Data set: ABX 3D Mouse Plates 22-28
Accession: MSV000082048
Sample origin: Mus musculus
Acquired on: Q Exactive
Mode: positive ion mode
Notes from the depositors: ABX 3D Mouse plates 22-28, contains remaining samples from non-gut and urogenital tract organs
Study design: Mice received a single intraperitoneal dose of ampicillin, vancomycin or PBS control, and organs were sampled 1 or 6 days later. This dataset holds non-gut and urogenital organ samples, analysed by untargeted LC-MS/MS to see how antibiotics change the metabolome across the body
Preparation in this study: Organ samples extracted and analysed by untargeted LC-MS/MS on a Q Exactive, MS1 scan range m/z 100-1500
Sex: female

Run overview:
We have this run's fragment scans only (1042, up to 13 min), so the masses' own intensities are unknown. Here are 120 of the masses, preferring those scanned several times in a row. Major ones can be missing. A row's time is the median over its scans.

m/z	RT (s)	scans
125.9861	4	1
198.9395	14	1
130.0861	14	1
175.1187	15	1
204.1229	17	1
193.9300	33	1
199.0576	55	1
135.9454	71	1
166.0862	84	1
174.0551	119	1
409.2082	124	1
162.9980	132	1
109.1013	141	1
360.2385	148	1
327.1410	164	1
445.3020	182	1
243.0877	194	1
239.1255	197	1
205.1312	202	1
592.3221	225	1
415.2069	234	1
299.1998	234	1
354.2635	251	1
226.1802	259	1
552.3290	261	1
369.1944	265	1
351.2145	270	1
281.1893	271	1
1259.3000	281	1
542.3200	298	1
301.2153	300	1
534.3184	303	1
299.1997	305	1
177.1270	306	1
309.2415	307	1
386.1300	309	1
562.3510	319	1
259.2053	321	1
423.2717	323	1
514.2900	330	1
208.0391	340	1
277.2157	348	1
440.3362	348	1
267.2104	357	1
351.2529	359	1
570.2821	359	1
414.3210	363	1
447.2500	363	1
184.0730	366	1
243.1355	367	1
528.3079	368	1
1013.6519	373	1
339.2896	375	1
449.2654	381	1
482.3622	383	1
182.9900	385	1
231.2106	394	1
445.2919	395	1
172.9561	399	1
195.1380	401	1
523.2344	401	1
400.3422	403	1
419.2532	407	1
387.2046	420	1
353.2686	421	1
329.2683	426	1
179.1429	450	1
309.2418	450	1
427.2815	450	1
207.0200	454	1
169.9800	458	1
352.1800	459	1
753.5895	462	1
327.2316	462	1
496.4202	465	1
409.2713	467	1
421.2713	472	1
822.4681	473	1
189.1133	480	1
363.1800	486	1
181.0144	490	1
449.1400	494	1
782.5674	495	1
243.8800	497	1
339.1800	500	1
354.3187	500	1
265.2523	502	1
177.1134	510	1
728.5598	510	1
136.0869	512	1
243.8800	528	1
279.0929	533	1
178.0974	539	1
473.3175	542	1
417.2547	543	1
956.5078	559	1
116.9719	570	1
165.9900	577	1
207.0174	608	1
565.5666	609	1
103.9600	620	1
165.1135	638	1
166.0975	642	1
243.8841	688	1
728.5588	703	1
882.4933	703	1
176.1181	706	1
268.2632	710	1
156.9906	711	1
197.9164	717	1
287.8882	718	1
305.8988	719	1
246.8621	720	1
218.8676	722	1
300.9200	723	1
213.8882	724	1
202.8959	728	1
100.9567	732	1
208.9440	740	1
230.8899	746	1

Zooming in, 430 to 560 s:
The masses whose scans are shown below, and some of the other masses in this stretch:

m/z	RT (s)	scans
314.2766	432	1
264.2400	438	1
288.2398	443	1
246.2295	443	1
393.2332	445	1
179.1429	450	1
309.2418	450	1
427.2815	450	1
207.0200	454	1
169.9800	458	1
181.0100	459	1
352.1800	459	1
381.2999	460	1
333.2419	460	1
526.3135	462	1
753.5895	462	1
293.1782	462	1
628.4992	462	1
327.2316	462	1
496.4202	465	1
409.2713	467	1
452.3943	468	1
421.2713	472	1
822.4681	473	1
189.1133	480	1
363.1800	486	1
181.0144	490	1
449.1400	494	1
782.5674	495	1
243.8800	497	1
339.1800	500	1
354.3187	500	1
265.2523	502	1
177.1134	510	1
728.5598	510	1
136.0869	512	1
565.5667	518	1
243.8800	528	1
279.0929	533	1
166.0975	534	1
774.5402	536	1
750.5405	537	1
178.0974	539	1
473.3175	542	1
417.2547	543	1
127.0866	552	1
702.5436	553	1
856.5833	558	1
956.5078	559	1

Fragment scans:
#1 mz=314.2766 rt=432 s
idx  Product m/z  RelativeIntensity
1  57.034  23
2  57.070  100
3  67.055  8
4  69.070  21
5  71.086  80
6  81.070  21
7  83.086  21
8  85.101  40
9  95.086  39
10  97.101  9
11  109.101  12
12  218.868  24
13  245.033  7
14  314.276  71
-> Low-mass fragments fit 95.086 C7H11+, 85.101 C6H13+, 71.086 C5H11+, 57.070 C4H9+, 57.034 C3H5O+.

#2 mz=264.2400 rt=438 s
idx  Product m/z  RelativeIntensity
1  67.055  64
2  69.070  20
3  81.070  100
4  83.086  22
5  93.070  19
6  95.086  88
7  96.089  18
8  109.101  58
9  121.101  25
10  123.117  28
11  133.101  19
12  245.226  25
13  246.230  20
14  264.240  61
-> Precursor loses H2O to 246.230. Tentatively the lipid FA 18:2 (C18H32O2, [M+H-H2O]+). The selected precursor is its M+1 isotope peak. (p = 0.51)

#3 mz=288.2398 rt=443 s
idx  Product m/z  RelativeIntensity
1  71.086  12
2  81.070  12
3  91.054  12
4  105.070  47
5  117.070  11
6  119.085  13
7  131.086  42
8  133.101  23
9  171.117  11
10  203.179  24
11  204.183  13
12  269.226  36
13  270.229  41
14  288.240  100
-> Precursor loses H2O to 270.229. Ion formula probably C20H31O+. The selected precursor is its M+1 isotope peak. (p = 0.89)

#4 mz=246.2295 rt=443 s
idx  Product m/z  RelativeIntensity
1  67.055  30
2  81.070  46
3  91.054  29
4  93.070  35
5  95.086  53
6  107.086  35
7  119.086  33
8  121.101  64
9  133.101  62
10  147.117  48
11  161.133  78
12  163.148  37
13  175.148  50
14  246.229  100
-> Ion formula probably C18H29+. The selected precursor is its M+1 isotope peak. (p = 0.76)

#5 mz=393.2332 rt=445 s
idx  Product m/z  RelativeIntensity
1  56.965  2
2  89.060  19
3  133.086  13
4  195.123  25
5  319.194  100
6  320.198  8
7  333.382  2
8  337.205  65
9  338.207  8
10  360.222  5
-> Low-mass fragments fit 133.086 C6H13O3+, 89.060 C4H9O2+. Commonly read as 89.060 (polyethylene glycol unit), though other structures fit.

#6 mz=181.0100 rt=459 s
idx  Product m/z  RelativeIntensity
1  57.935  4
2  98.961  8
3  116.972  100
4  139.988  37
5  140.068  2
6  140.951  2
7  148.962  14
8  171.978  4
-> Likely inorganic or metal-containing ion. (p = 0.80)

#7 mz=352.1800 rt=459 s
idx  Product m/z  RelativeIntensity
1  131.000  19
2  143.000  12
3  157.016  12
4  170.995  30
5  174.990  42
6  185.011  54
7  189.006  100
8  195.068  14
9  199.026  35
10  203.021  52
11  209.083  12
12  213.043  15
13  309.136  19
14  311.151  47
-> Likely metal adduct ion. (p = 0.76)

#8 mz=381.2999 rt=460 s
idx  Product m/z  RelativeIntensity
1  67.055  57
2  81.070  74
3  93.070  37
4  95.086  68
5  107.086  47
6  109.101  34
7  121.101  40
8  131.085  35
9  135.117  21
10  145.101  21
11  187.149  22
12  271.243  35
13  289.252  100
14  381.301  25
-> Ion C23H41O4+, likely [M+H]+ of C23H40O4; structure open. (p = 0.97) Class: Glycerolipids.

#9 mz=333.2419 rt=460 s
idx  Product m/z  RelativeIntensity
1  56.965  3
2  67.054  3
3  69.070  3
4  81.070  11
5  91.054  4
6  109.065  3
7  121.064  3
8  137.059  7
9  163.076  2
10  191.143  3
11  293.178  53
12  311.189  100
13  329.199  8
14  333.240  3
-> Composition C21H33O3+; not identified further. This scan alone may not settle the call. Some main peaks are unassigned, so the spectrum may be mixed.

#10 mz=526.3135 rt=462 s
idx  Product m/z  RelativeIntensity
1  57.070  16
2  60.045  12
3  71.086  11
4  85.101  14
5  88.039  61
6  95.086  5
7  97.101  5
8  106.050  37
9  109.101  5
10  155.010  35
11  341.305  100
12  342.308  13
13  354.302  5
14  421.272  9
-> Tentatively the lipid LPS 18:0 (C24H48NO9P, [M+H]+). (p = 0.69)

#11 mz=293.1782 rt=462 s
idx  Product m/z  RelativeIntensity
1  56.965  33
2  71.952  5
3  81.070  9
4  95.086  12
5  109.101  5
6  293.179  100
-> Likely inorganic or metal-containing ion. This scan alone may not settle the call. (p = 0.78)

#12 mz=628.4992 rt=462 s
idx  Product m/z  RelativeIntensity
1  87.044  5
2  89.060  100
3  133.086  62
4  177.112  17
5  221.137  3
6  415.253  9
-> Assigned product ions: 415.253 C18H39O10+, 177.112 C8H17O4+, 133.086 C6H13O3+, 89.060 C4H9O2+. Tentatively CCCCCCCCCCCCCCOCCOCCOCCOCCOCCOCCOCCOCCOCCO or a related isomer (C32H66O10, [M+NH4]+). (p = 0.66) Class: Organooxygen compounds.

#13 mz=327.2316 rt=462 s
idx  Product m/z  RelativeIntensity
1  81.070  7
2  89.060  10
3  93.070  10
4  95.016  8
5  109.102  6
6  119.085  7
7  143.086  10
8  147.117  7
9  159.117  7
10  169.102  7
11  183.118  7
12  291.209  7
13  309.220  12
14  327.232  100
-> Assigned product ions: 169.102 C13H13+, 147.117 C11H15+, 143.086 C11H11+, 119.085 C9H11+, 93.070 C7H9+, 81.070 C6H9+. Composition C22H31O2+; not identified further. May be an in-source fragment. (p = 0.98)

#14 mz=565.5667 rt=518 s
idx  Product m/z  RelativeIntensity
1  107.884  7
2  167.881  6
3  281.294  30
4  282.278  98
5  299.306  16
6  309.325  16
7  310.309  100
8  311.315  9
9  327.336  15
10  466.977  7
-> Assigned product ions: 327.336 C20H43N2O+, 299.306 C18H39N2O+. Composition C36H73N2O2+; not identified further.

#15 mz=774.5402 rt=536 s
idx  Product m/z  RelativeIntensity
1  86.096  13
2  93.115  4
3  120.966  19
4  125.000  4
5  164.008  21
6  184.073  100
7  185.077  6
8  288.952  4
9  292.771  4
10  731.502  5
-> Ion formula probably C45H77NO7P+. This scan alone may not settle the call. (p = 0.78)

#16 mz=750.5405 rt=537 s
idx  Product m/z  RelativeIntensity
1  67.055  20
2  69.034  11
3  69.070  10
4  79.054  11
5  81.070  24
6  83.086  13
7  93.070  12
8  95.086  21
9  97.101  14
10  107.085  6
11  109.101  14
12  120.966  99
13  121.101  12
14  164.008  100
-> Fragments: 164.008 C2H8NNaO4P+, 95.086 C7H11+, 81.070 C6H9+. Ion C41H78NNaO7P+, likely [M+Na]+ of C41H78NO7P; structure open. (p = 0.90) Class: Glycerophospholipids.

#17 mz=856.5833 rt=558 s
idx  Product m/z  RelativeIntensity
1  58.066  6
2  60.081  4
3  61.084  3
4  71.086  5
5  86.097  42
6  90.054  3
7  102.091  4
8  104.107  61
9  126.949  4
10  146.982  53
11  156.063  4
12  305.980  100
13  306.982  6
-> Ion formula probably C48H84NNaO8P+. (p = 0.80) Class: Glycerophospholipids. This scan alone may not settle the call.

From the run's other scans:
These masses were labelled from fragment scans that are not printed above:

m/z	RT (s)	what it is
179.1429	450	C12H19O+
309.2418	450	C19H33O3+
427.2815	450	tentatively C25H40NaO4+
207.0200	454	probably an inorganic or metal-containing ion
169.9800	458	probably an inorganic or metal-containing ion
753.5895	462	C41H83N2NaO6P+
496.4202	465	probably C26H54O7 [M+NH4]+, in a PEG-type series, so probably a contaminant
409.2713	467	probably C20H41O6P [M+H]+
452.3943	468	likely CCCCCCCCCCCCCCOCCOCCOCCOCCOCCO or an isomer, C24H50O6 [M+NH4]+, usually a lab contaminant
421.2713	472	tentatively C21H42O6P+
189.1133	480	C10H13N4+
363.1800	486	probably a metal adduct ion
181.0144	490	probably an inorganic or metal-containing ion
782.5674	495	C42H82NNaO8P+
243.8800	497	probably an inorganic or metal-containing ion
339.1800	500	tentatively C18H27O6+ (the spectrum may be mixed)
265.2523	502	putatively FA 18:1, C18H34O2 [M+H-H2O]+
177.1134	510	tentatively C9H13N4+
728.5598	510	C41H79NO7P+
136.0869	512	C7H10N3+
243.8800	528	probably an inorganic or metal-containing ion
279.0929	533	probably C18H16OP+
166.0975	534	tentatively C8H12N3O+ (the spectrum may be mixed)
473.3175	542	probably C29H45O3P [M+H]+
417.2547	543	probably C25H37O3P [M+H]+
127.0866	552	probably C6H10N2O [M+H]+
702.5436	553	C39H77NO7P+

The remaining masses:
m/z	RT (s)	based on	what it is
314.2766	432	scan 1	not assigned
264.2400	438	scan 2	perhaps an isotope peak of C18H31O+
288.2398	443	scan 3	perhaps an isotope peak of C20H31O+
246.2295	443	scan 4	perhaps an isotope peak of C18H29+
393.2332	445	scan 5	not assigned
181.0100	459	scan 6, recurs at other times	probably an inorganic or metal-containing ion (perhaps background, or a peak's tail)
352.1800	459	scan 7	probably a metal adduct ion
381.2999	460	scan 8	probably C23H40O4 [M+H]+
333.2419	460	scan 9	probably C21H33O3+ (the spectrum may be mixed)
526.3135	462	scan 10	tentatively LPS 18:0, C24H48NO9P [M+H]+
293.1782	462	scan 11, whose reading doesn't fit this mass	not assigned
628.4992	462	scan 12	tentatively CCCCCCCCCCCCCCOCCOCCOCCOCCOCCOCCOCCOCCOCCO or an isomer, C32H66O10 [M+NH4]+, usually a lab contaminant
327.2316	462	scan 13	C22H31O2+
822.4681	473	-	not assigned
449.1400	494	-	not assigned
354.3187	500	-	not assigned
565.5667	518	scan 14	probably C36H73N2O2+
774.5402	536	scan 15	tentatively C45H77NO7P+
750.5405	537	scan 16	probably C41H78NO7P [M+Na]+
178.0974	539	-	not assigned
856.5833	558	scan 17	tentatively C48H84NNaO8P+
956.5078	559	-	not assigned